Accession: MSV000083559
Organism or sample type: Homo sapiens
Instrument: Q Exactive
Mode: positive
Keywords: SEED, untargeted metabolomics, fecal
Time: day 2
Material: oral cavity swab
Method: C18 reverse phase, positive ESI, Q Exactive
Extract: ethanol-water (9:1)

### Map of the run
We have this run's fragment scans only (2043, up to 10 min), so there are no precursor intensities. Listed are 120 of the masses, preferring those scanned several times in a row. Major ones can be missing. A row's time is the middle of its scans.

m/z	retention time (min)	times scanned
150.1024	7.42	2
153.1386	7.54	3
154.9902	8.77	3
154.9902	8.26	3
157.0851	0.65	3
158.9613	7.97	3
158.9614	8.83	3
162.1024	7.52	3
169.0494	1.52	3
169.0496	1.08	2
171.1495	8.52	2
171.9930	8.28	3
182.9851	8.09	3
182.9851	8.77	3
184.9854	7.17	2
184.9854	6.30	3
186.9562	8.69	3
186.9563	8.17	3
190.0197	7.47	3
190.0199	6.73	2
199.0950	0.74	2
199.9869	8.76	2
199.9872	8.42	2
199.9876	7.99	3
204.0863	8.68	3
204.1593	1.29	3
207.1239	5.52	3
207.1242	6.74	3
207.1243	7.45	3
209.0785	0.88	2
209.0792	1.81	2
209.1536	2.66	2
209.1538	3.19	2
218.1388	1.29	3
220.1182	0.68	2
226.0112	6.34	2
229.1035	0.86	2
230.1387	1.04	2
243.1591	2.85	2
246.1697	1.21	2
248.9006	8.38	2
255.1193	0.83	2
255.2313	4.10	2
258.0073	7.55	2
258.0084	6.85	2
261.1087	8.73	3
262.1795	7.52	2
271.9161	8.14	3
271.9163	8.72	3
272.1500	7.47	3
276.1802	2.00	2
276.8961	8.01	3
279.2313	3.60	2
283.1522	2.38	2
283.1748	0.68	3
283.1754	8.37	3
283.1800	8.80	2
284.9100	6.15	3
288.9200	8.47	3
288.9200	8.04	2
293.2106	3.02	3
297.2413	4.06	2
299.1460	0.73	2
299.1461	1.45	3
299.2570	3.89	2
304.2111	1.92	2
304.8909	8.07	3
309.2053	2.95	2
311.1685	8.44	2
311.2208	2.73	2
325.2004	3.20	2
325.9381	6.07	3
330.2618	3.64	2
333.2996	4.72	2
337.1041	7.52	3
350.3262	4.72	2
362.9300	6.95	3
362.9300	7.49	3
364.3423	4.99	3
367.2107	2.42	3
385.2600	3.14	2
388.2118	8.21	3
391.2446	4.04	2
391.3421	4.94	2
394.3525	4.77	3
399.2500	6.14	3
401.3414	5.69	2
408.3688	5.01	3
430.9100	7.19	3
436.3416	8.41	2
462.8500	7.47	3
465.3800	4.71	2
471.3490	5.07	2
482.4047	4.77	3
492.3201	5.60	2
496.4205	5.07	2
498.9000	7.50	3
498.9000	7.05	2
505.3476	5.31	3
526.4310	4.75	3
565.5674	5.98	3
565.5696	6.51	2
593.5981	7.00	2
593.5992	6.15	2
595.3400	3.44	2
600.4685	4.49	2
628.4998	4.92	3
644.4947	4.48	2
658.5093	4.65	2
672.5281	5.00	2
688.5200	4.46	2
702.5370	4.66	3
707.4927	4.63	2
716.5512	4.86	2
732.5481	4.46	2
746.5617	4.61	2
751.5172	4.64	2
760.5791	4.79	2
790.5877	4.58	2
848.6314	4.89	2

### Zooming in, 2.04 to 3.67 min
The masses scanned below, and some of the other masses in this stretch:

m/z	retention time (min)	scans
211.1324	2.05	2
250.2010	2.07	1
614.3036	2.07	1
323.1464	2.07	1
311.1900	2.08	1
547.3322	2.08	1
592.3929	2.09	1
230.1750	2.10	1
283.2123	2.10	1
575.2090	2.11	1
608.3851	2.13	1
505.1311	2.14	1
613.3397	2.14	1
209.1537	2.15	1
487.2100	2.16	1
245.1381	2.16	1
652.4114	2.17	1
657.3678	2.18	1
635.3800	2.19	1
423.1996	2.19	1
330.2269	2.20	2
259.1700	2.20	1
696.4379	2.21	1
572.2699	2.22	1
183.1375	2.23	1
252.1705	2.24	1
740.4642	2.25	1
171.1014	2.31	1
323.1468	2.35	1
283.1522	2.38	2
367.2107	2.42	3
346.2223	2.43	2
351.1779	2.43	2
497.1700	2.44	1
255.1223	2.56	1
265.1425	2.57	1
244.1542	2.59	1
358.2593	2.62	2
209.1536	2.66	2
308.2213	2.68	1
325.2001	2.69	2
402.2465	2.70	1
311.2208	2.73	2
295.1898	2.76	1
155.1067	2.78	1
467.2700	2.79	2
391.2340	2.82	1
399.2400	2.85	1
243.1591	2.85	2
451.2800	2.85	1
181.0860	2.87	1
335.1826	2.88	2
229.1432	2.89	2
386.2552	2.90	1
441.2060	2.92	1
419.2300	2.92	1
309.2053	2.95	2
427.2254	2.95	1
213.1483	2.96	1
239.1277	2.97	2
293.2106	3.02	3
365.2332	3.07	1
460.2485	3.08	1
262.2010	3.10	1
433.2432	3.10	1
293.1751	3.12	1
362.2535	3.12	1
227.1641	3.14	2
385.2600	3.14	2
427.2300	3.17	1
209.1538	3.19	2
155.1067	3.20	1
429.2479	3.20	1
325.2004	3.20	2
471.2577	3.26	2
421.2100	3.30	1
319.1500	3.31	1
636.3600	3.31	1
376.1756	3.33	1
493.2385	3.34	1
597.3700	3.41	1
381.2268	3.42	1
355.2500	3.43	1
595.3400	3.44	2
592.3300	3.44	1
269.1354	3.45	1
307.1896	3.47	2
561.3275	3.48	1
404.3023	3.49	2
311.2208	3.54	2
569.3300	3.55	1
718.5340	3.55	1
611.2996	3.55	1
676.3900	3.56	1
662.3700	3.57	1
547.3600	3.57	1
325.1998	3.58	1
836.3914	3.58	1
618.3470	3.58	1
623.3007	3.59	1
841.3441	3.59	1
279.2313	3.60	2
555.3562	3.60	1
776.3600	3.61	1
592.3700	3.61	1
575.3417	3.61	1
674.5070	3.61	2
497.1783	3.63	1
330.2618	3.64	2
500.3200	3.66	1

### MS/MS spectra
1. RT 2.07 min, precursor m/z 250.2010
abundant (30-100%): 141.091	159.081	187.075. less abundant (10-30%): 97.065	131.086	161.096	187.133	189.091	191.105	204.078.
Ion C12H28NO4+, likely [M+NH4]+ of C12H24O4; structure open.

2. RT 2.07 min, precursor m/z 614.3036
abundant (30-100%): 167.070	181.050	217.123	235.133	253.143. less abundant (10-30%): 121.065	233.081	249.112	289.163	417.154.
Tentatively CC(CC=CCC(C)C(CC(=O)O)OC1OC(COC2OC(C)C(O)C(O)C2O)C(O)C(O)C1O)C(O)CC(=O)O or a related isomer (C26H44O15, [M+NH4]+). Confidence 0.51.
Candidates for C26H44O15 [M+NH4]+, with the chance of each:
- CC(CC=CCC(C)C(CC(=O)O)OC1OC(COC2OC(C)C(O)C(O)C2O)C(O)C(O)C1O)C(O)CC(=O)O: 12%
- none of these: 88%
Assigned peaks:
- 289.163 C14H25O6+
- 253.143 C14H21O4+
- 249.112 C14H17O4+
- 235.133 C14H19O3+
- 233.081 C13H13O4+
- 217.123 C14H17O2+
- 181.050 C9H9O4+
- 167.070 C9H11O3+
- 121.065 C8H9O+

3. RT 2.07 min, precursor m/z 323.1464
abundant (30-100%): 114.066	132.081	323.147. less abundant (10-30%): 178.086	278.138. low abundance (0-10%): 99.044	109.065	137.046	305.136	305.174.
Tentative composition C15H24NaO6+. This scan alone may not settle the call.

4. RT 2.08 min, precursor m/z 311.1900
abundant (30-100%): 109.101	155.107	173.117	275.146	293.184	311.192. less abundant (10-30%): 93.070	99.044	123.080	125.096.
Small ions: 109.101 C8H13+, 93.070 C7H9+.

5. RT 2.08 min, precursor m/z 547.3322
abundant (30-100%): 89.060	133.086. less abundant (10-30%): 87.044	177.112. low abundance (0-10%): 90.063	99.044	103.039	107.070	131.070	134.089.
[M+H]+ of C24H50O13, probably dodecaethylene glycol, OCCOCCOCCOCCOCCOCCOCCOCCOCCOCCOCCOCCO. Confidence 0.84. Class: Organooxygen compounds.
Candidates for C24H50O13 [M+H]+, with the chance of each:
- dodecaethylene glycol, OCCOCCOCCOCCOCCOCCOCCOCCOCCOCCOCCOCCO: 84%
- none of these: 16%
Assigned peaks:
- 177.112 C8H17O4+ (*CCOCCOCCOCCO)
- 133.086 C6H13O3+ (*CCOCCOCCO)
- 103.039 C4H7O3+
- 89.060 C4H9O2+ (*CCOCCO)
- 87.044 C4H7O2+

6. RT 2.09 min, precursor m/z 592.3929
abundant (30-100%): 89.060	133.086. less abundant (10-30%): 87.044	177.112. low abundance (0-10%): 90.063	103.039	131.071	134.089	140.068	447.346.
Ion C26H58NO13+, likely [M+NH4]+ of C26H54O13; structure open. Confidence 0.77. Class: Organooxygen compounds.
Candidates for C26H54O13 [M+NH4]+, with the chance of each:
- CCOCCOCCOCCOCCOCCOCCOCCOCCOCCOCCOCCOCCO: 43%
- OCCOCCOCCOCCOCCOCCCCOCCOCCOCCOCCOCCOCCO: 5%
- none of these: 52%
Assigned peaks:
- 177.112 C8H17O4+
- 133.086 C6H13O3+
- 131.071 C6H11O3+
- 89.060 C4H9O2+
- 87.044 C4H7O2+

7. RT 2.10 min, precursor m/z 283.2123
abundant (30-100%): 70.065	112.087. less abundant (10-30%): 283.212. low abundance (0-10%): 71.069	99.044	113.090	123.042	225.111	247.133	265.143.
Tentative formulas, best first: C14H27N4O2+, score 0.56. If right, neutral C14H26N4O2, [M+H]+. Assuming C14H27N4O2+: assigned product ions: 112.087 C5H10N3+, 99.044 C5H7O2+, 70.065 C4H8N+.

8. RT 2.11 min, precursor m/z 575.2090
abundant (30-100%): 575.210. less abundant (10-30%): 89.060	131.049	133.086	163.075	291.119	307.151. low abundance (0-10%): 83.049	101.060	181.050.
Tentatively Lyoniside, COc1cc(C2c3c(cc(OC)c(O)c3OC)CC(CO)C2COC2OCC(O)C(O)C2O)cc(OC)c1O or a related isomer (C27H36O12, [M+Na]+). Confidence 0.59.
Candidates for C27H36O12 [M+Na]+, with the chance of each:
- Lyoniside, COc1cc(C2c3c(cc(OC)c(O)c3OC)CC(CO)C2COC2OCC(O)C(O)C2O)cc(OC)c1O: 18%
- none of these: 82%
Assigned peaks:
- 575.210 C27H36NaO12+ precursor
- 307.151 C15H24NaO5+
- 181.050 C9H9O4+
- 163.075 C10H11O2+
- 133.086 C6H13O3+
- 131.049 C9H7O+
- 101.060 C5H9O2+
- 89.060 C4H9O2+
- 83.049 C5H7O+

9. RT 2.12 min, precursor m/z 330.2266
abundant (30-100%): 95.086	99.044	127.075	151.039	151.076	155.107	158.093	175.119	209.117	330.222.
Tentative composition C17H32NO5+. Confidence 0.79.
Assigned peaks:
- 155.107 C9H15O2+
- 151.076 C9H11O2+
- 151.039 C8H7O3+
- 127.075 C7H11O2+
- 99.044 C5H7O2+
- 95.086 C7H11+

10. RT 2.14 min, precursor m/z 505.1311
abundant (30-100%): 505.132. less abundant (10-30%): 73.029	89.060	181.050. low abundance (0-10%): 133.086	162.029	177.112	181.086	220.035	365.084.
Tentatively 4-Hydroxy-2-methoxyphenol 1-O-(6-O-syringoyl)glucoside, COc1cc(O)ccc1OC1OC(COC(=O)c2cc(OC)c(O)c(OC)c2)C(O)C(O)C1O or a related isomer (C22H26O12, [M+Na]+). Confidence 0.52. Class: Tannins.
Candidates for C22H26O12 [M+Na]+, with the chance of each:
- 4-Hydroxy-2-methoxyphenol 1-O-(6-O-syringoyl)glucoside, COc1cc(O)ccc1OC1OC(COC(=O)c2cc(OC)c(O)c(OC)c2)C(O)C(O)C1O: 18%
- COc1cc(OC2OC(COC(=O)c3cc(OC)c(O)c(OC)c3)C(O)C(O)C2O)ccc1O: 12%
- none of these: 70%
Assigned peaks:
- 505.132 C22H26NaO12+ precursor
- 220.035 C9H9NaO5+•
- 181.086 C10H13O3+
- 181.050 C9H9O4+
- 177.112 C8H17O4+
- 162.029 C7H7NaO3+•
- 133.086 C6H13O3+
- 89.060 C4H9O2+
- 73.029 C3H5O2+

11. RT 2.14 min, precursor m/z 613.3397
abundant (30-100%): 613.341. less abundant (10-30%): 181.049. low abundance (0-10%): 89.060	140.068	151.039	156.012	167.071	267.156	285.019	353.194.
[M+Na]+ of C26H54O14, probably HO-PEG13-OH, OCCOCCOCCOCCOCCOCCOCCOCCOCCOCCOCCOCCOCCO. This ion alone may not settle the call. Confidence 0.72.
Assigned peaks:
- 613.341 C26H54NaO14+ precursor
- 181.049 C9H9O4+
- 167.071 C9H11O3+
- 151.039 C8H7O3+
- 89.060 C4H9O2+ (*CCOCCO)

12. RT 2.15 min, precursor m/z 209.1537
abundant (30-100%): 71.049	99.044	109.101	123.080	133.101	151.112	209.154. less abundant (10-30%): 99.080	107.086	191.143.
Ion C13H21O2+, likely [M+H]+ of C13H20O2; structure open. Confidence 0.80.
Candidates for C13H20O2 [M+H]+, with the chance of each:
- CC(=O)C=CC12OC1(C)CCCC2(C)C: 13%
- 3,5,5-trimethyl-4-(3-oxobutyl)cyclohex-2-en-1-one, CC(=O)CCC1C(C)=CC(=O)CC1(C)C: 9%
- none of these: 78%
Assigned peaks:
- 209.154 C13H21O2+ precursor
- 191.143 C13H19O+ (H2O lost)
- 151.112 C10H15O+ (C3H6O lost)
- 133.101 C10H13+ (C3H8O2 lost)
- 123.080 C8H11O+ (C5H10O lost)
- 109.101 C8H13+
- 107.086 C8H11+
- 99.080 C6H11O+
- 99.044 C5H7O2+
- 71.049 C4H7O+

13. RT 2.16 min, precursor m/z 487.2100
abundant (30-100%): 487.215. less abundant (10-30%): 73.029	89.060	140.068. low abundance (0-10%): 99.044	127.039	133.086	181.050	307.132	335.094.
Small ions: 89.060 C4H9O2+, 73.029 C3H5O2+. Commonly read as 89.060 (polyethylene glycol unit), though other structures fit.

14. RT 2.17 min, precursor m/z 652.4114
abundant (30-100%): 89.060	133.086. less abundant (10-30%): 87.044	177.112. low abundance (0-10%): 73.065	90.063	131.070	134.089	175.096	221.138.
C28H58O15, [M+NH4]+: HO-PEG14-OH or an isomer (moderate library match). OCCOCCOCCOCCOCCOCCOCCOCCOCCOCCOCCOCCOCCOCCO.
Assigned peaks:
- 221.138 C10H21O5+
- 177.112 C8H17O4+
- 175.096 C8H15O4+
- 133.086 C6H13O3+
- 131.070 C6H11O3+
- 89.060 C4H9O2+
- 87.044 C4H7O2+
- 73.065 C4H9O+

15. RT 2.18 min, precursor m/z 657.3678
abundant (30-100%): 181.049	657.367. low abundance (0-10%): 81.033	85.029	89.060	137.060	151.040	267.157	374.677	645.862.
Appears at about the same time as scan 14, and the two masses fit one molecule, C28H58O15, as [M+NH4]+ there and [M+Na]+ here. [M+Na]+ of C28H58O15, probably HO-PEG14-OH, OCCOCCOCCOCCOCCOCCOCCOCCOCCOCCOCCOCCOCCOCCO. This scan alone may not settle the call. Confidence 0.72.
Candidates for C28H58O15 [M+Na]+, with the chance of each:
- HO-PEG14-OH, OCCOCCOCCOCCOCCOCCOCCOCCOCCOCCOCCOCCOCCOCCO: 72%
- none of these: 28%
Assigned peaks:
- 657.367 C28H58NaO15+ precursor
- 181.049 C9H9O4+
- 151.040 C8H7O3+
- 137.060 C8H9O2+
- 89.060 C4H9O2+ (*CCOCCO)
- 85.029 C4H5O2+
- 81.033 C5H5O+

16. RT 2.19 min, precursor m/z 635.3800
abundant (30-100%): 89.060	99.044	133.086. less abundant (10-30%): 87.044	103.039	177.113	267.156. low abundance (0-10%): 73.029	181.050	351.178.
Appears at about the same time as scan 14, and together they fit one molecule, C28H58O15, as [M+NH4]+ there and [M+H]+ here. The ion is then C28H59O15+.
Candidates for C28H58O15 [M+H]+, with the chance of each:
- HO-PEG14-OH, OCCOCCOCCOCCOCCOCCOCCOCCOCCOCCOCCOCCOCCOCCO: 45%
- none of these: 55%
Assigned peaks:
- 181.050 C9H9O4+
- 177.113 C8H17O4+
- 133.086 C6H13O3+
- 103.039 C4H7O3+
- 99.044 C5H7O2+
- 89.060 C4H9O2+
- 87.044 C4H7O2+

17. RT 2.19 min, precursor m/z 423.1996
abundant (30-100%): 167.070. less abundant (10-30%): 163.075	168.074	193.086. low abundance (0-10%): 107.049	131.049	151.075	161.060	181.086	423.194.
[M+H]+ of C22H30O8; best candidate, uncertain: 5,5'-Dimethoxysecoisolariciresinol, COc1cc(CC(CO)C(CO)Cc2cc(OC)c(O)c(OC)c2)cc(OC)c1O. Confidence 0.56. Class: Dibenzylbutane lignans.
Candidates for C22H30O8 [M+H]+, with the chance of each:
- 5,5'-Dimethoxysecoisolariciresinol, COc1cc(CC(CO)C(CO)Cc2cc(OC)c(O)c(OC)c2)cc(OC)c1O: 56%
- COc1cc(CC(O)C(O)CC(O)CCc2cc(OC)c(O)c(OC)c2)ccc1O: 4%
- none of these: 40%
Assigned peaks:
- 193.086 C11H13O3+
- 181.086 C10H13O3+
- 167.070 C9H11O3+
- 163.075 C10H11O2+
- 161.060 C10H9O2+
- 131.049 C9H7O+
- 107.049 C7H7O+

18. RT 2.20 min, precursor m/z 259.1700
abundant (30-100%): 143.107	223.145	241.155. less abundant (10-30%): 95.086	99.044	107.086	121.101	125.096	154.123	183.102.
Tentative composition C17H23O2+. Confidence 0.73.
Candidates for C17H22O2 [M+H]+, with the chance of each:
- Cicutoxin, CCCC(O)C=CC=CC=CC#CC#CCCCO: 25%
- (all-E)-1,8,10-Heptadecatriene-4,6-diyne-3,12-diol, C=CC(O)C#CC#CC=CC=CC(O)CCCCC: 4%
- none of these: 71%
Assigned peaks:
- 143.107 C8H15O2+
- 125.096 C8H13O+
- 121.101 C9H13+
- 107.086 C8H11+
- 99.044 C5H7O2+
- 95.086 C7H11+

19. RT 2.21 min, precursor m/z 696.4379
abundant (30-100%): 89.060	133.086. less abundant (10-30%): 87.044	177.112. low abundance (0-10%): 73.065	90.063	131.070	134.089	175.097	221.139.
[M+NH4]+ of C30H62O16, probably HO-PEG15-OH, OCCOCCOCCOCCOCCOCCOCCOCCOCCOCCOCCOCCOCCOCCOCCO. Confidence 0.89. Class: Organooxygen compounds.
Candidates for C30H62O16 [M+NH4]+, with the chance of each:
- HO-PEG15-OH, OCCOCCOCCOCCOCCOCCOCCOCCOCCOCCOCCOCCOCCOCCOCCO: 89%
- none of these: 11%
Assigned peaks:
- 177.112 C8H17O4+ (*CCOCCOCCOCCO)
- 133.086 C6H13O3+ (*CCOCCOCCO)
- 131.070 C6H11O3+
- 89.060 C4H9O2+ (*CCOCCO)
- 87.044 C4H7O2+

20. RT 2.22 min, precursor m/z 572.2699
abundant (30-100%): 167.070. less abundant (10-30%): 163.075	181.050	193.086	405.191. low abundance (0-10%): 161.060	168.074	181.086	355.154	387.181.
Tentatively Ssioriside, COc1cc(CC(CO)C(COC2OCC(O)C(O)C2O)Cc2cc(OC)c(O)c(OC)c2)cc(OC)c1O or a related isomer (C27H38O12, [M+NH4]+). Confidence 0.68. Class: Lignan glycosides.
Assigned peaks:
- 405.191 C22H29O7+
- 193.086 C11H13O3+
- 181.086 C10H13O3+
- 181.050 C9H9O4+
- 167.070 C9H11O3+
- 163.075 C10H11O2+
- 161.060 C10H9O2+

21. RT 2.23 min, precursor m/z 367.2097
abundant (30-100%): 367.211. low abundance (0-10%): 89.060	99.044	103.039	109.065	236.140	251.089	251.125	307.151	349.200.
Precursor loses H2O to 349.200. Small ions: 103.039 C4H7O3+, 89.060 C4H9O2+. Commonly read as 89.060 (polyethylene glycol unit), though other structures fit.

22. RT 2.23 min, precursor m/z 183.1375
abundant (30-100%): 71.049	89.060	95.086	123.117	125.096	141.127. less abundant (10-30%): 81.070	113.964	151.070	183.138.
Ion C11H19O2+, likely [M+H]+ of C11H18O2; structure open. Confidence 0.86.
Assigned peaks:
- 183.138 C11H19O2+ precursor
- 141.127 C9H17O+ (C2H2O lost)
- 125.096 C8H13O+ (C3H6O lost)
- 123.117 C9H15+ (C2H4O2 lost)
- 95.086 C7H11+ (C4H8O2 lost)
- 81.070 C6H9+
- 71.049 C4H7O+

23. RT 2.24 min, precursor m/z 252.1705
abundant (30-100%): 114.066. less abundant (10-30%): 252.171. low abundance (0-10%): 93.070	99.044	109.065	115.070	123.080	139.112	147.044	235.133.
Tentative formulas, best first: C13H22N3O2+, score 0.24.

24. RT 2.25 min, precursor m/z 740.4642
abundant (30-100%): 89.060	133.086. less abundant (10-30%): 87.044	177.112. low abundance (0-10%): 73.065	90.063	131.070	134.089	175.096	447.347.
[M+NH4]+ of C32H66O17, probably HO-PEG16-OH, OCCOCCOCCOCCOCCOCCOCCOCCOCCOCCOCCOCCOCCOCCOCCOCCO. Confidence 0.84. Class: Organooxygen compounds.
Candidates for C32H66O17 [M+NH4]+, with the chance of each:
- HO-PEG16-OH, OCCOCCOCCOCCOCCOCCOCCOCCOCCOCCOCCOCCOCCOCCOCCOCCO: 84%
- none of these: 16%
Assigned peaks:
- 177.112 C8H17O4+ (*CCOCCOCCOCCO)
- 133.086 C6H13O3+ (*CCOCCOCCO)
- 131.070 C6H11O3+
- 89.060 C4H9O2+ (*CCOCCO)
- 87.044 C4H7O2+

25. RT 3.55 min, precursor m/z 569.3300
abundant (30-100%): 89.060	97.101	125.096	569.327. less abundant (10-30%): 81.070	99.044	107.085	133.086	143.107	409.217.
Ion C28H50NaO10+, likely [M+Na]+ of C28H50O10; structure open. This ion alone may not settle the call. Confidence 0.86.
Assigned peaks:
- 569.327 C28H50NaO10+ precursor
- 409.217 C20H34NaO7+
- 143.107 C8H15O2+
- 133.086 C6H13O3+
- 125.096 C8H13O+
- 107.085 C8H11+
- 99.044 C5H7O2+
- 97.101 C7H13+
- 89.060 C4H9O2+
- 81.070 C6H9+

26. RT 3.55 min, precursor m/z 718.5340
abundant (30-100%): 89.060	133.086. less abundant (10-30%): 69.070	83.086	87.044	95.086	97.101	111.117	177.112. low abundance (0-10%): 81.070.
Tentatively CCCCCCCCCCCOCCOCCOCCOCCOCCOCCOCCOCCOCCOCCOCCOCCO or a related isomer (C35H72O13, [M+NH4]+). Confidence 0.52.
Candidates for C35H72O13 [M+NH4]+, with the chance of each:
- CCCCCCCCCCCOCCOCCOCCOCCOCCOCCOCCOCCOCCOCCOCCOCCO: 24%
- none of these: 76%
Assigned peaks:
- 177.112 C8H17O4+
- 133.086 C6H13O3+
- 111.117 C8H15+
- 97.101 C7H13+
- 95.086 C7H11+
- 89.060 C4H9O2+
- 87.044 C4H7O2+
- 83.086 C6H11+
- 81.070 C6H9+
- 69.070 C5H9+

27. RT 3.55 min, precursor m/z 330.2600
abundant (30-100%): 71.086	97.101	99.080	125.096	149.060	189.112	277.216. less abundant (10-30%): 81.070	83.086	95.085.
Small ions: 97.101 C7H13+, 95.085 C7H11+, 83.086 C6H11+, 81.070 C6H9+, 71.086 C5H11+.

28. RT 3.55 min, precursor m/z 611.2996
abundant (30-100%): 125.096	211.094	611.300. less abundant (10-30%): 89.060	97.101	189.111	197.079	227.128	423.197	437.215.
Tentative composition C29H48NaO12+.
Assigned peaks:
- 611.300 C29H48NaO12+ precursor
- 423.197 C20H32NaO8+
- 227.128 C12H19O4+
- 211.094 C9H16NaO4+
- 197.079 C8H14NaO4+
- 189.111 C9H17O4+
- 125.096 C8H13O+
- 97.101 C7H13+
- 89.060 C4H9O2+

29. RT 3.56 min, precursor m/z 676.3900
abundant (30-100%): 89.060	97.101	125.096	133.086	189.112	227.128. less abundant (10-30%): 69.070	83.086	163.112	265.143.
Small ions: 97.101 C7H13+, 89.060 C4H9O2+, 83.086 C6H11+, 69.070 C5H9+. Commonly read as 89.060 (polyethylene glycol unit), though other structures fit. Tentative formulas, best first: C33H58NO13+, score 0.17.

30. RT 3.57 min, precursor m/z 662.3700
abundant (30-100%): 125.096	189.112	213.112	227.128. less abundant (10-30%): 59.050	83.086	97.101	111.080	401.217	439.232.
Tentative composition C32H56NO13+. Confidence 0.78.
Assigned peaks:
- 439.232 C23H35O8+
- 401.217 C20H33O8+
- 227.128 C12H19O4+
- 213.112 C11H17O4+
- 189.112 C9H17O4+
- 125.096 C8H13O+
- 111.080 C7H11O+
- 97.101 C7H13+
- 83.086 C6H11+
- 59.050 C3H7O+

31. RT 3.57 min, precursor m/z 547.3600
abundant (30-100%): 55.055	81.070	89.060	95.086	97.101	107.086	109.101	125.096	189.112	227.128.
Small ions: 109.101 C8H13+, 107.086 C8H11+, 97.101 C7H13+, 95.086 C7H11+, 89.060 C4H9O2+, 81.070 C6H9+, 55.055 C4H7+. Commonly read as 89.060 (polyethylene glycol unit), though other structures fit. Tentative formulas, best first: C32H51O7+, score 0.27.

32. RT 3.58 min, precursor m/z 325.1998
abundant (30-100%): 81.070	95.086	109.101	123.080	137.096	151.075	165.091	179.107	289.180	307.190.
Precursor loses H2O to 307.190, 2 H2O to 289.180. Small ions: 109.101 C8H13+, 95.086 C7H11+, 81.070 C6H9+.

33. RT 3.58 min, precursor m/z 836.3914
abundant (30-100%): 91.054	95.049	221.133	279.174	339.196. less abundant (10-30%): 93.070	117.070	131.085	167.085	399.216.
Small ions: 131.085 C10H11+, 117.070 C9H9+, 93.070 C7H9+, 91.054 C7H7+. Commonly read as 91.054 (benzyl or tropylium), though other structures fit.

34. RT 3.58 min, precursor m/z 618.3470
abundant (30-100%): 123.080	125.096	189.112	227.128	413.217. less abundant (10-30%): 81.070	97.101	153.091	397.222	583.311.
Precursor loses H2O + NH3 to 583.311. Small ions: 97.101 C7H13+, 81.070 C6H9+. Tentative formulas, best first: C30H52NO12+, score 0.31.

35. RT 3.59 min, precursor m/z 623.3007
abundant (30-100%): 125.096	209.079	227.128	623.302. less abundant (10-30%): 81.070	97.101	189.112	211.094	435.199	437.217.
Tentative composition C30H48NaO12+. Confidence 0.58.
Assigned peaks:
- 623.302 C30H48NaO12+ precursor
- 227.128 C12H19O4+
- 211.094 C9H16NaO4+
- 209.079 C9H14NaO4+
- 189.112 C9H17O4+
- 125.096 C8H13O+
- 97.101 C7H13+
- 81.070 C6H9+

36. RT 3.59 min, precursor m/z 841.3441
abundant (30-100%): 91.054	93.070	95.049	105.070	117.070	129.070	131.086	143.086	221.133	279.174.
Small ions: 143.086 C11H11+, 131.086 C10H11+, 129.070 C10H9+, 117.070 C9H9+, 105.070 C8H9+, 93.070 C7H9+, 91.054 C7H7+. Commonly read as 91.054 (benzyl or tropylium), though other structures fit.

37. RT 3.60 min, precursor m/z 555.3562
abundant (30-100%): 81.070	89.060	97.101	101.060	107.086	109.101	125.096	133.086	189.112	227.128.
Tentative composition C30H51O9+. This ion alone may not settle the call. Confidence 0.55.
Assigned peaks:
- 227.128 C12H19O4+
- 189.112 C9H17O4+
- 133.086 C6H13O3+
- 125.096 C8H13O+
- 109.101 C8H13+
- 107.086 C8H11+
- 101.060 C5H9O2+
- 97.101 C7H13+
- 89.060 C4H9O2+
- 81.070 C6H9+

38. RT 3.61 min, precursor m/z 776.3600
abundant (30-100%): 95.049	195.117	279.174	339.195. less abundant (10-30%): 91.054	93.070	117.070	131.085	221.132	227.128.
Small ions: 131.085 C10H11+, 117.070 C9H9+, 93.070 C7H9+, 91.054 C7H7+. Commonly read as 91.054 (benzyl or tropylium), though other structures fit.

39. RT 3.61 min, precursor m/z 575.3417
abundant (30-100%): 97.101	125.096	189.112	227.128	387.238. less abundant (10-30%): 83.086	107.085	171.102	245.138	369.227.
Tentative composition C29H51O11+.
Assigned peaks:
- 387.238 C20H35O7+
- 369.227 C20H33O6+
- 245.138 C12H21O5+
- 227.128 C12H19O4+
- 189.112 C9H17O4+
- 171.102 C9H15O3+
- 125.096 C8H13O+
- 107.085 C8H11+
- 97.101 C7H13+
- 83.086 C6H11+

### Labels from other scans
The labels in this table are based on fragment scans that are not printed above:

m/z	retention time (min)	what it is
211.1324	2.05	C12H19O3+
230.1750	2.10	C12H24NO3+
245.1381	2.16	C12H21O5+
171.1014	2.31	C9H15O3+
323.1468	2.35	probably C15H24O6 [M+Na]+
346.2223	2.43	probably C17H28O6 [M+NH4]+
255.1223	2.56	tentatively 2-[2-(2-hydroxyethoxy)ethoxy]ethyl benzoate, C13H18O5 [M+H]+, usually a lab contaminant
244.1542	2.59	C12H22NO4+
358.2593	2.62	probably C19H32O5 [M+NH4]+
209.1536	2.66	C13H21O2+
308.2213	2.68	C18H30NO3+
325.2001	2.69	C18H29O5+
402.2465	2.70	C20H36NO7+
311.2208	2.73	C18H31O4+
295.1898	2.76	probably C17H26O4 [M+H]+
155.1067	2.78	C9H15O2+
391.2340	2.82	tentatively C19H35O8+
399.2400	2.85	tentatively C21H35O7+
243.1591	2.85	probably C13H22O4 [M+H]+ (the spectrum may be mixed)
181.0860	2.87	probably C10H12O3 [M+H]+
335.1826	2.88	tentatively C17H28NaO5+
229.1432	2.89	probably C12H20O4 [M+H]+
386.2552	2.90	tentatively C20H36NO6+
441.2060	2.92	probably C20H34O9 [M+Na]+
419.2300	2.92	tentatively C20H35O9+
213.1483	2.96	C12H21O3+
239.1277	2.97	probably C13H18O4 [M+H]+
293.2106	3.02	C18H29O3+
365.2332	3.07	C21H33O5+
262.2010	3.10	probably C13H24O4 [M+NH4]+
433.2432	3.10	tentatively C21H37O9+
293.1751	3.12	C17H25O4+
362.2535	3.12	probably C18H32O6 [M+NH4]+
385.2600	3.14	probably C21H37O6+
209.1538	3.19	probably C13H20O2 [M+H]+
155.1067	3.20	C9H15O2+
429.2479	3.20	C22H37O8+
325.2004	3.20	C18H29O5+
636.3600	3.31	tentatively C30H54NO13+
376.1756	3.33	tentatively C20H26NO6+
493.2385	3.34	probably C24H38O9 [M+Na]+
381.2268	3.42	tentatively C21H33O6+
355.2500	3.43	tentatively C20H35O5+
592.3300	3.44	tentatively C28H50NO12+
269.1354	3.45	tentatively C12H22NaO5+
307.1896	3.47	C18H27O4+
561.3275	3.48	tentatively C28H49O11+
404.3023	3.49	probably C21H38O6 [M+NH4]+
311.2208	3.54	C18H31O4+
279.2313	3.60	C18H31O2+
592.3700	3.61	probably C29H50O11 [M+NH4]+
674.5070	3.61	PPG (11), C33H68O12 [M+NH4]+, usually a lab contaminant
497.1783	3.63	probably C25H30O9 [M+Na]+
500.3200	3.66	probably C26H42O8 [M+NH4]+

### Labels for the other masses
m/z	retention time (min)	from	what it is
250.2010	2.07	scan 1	probably C12H24O4 [M+NH4]+
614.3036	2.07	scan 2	tentatively CC(CC=CCC(C)C(CC(=O)O)OC1OC(COC2OC(C)C(O)C(O)C2O)C(O)C(O)C1O)C(O)CC(=O)O or an isomer, C26H44O15 [M+NH4]+
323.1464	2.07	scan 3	tentatively C15H24NaO6+
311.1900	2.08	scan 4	unlabelled
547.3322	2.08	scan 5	likely dodecaethylene glycol, C24H50O13 [M+H]+, usually a lab contaminant
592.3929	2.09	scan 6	probably C26H54O13 [M+NH4]+, in a PEG-type series, so probably a contaminant
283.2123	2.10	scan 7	unlabelled
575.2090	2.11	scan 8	tentatively Lyoniside or an isomer, C27H36O12 [M+Na]+
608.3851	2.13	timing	probably [M+NH4]+ of the molecule that gives 613.3397 (likely HO-PEG13-OH), usually a lab contaminant
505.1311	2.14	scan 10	tentatively 4-Hydroxy-2-methoxyphenol 1-O-(6-O-syringoyl)glucoside or an isomer, C22H26O12 [M+Na]+
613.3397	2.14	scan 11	likely HO-PEG13-OH, C26H54O14 [M+Na]+, usually a lab contaminant
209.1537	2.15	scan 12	probably C13H20O2 [M+H]+
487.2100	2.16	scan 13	unlabelled
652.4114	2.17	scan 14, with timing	probably [M+NH4]+ of the molecule that gives 657.3678 (likely HO-PEG14-OH), usually a lab contaminant
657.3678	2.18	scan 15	likely HO-PEG14-OH, C28H58O15 [M+Na]+, usually a lab contaminant
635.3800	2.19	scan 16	tentatively C28H59O15+
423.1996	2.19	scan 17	tentatively 5,5'-Dimethoxysecoisolariciresinol, C22H30O8 [M+H]+
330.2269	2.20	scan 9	tentatively C17H32NO5+
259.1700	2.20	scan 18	tentatively C17H23O2+
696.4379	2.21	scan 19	likely HO-PEG15-OH, C30H62O16 [M+NH4]+, usually a lab contaminant
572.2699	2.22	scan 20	tentatively Ssioriside or an isomer, C27H38O12 [M+NH4]+
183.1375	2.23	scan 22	probably C11H18O2 [M+H]+
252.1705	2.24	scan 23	unlabelled
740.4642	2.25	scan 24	likely HO-PEG16-OH, C32H66O17 [M+NH4]+, usually a lab contaminant
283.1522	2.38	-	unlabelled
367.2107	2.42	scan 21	unlabelled
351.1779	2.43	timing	probably [M+Na]+ of the molecule that gives 346.2223 (C17H28O6)
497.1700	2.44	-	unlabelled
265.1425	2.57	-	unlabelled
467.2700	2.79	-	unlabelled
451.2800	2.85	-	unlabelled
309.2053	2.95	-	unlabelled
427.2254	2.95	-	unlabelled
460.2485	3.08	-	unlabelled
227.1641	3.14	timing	probably [M+H-H2O]+ of the molecule that gives 262.2010 (C13H24O4)
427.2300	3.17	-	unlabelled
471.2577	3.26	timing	probably [M+H]+ of the molecule that gives 493.2385 (C24H38O9)
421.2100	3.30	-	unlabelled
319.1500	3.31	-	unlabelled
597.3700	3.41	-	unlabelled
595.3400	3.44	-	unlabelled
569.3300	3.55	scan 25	probably C28H50O10 [M+Na]+
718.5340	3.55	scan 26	tentatively CCCCCCCCCCCOCCOCCOCCOCCOCCOCCOCCOCCOCCOCCOCCOCCO or an isomer, C35H72O13 [M+NH4]+, usually a lab contaminant
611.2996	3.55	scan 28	tentatively C29H48NaO12+
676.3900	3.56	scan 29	unlabelled
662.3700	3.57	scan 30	tentatively C32H56NO13+
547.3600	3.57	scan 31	unlabelled
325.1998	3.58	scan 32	unlabelled
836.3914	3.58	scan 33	unlabelled
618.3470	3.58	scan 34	unlabelled
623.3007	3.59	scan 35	tentatively C30H48NaO12+
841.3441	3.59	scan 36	unlabelled
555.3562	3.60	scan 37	tentatively C30H51O9+
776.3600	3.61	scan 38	unlabelled
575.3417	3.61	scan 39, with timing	probably [M+H]+ of the molecule that gives 592.3700 (C29H50O11)
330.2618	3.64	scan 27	unlabelled

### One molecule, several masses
- At 2.14 min, 2 masses probably come from one molecule, likely HO-PEG13-OH (C26H54O14), usually a lab contaminant: 613.3397 [M+Na]+ and 608.3851 [M+NH4]+.
- At 2.18 min, 2 masses probably come from one molecule, likely HO-PEG14-OH (C28H58O15), usually a lab contaminant: 657.3678 [M+Na]+ and 652.4114 [M+NH4]+.
- At 2.43 min, 2 masses probably come from one molecule, C17H28O6: 346.2223 [M+NH4]+ and 351.1779 [M+Na]+.
- At 3.10 min, 2 masses probably come from one molecule, C13H24O4: 262.2010 [M+NH4]+ and 227.1641 [M+H-H2O]+.
- At 3.34 min, 2 masses probably come from one molecule, C24H38O9: 493.2385 [M+Na]+ and 471.2577 [M+H]+.
- At 3.61 min, 2 masses probably come from one molecule, C29H50O11: 592.3700 [M+NH4]+ and 575.3417 [M+H]+.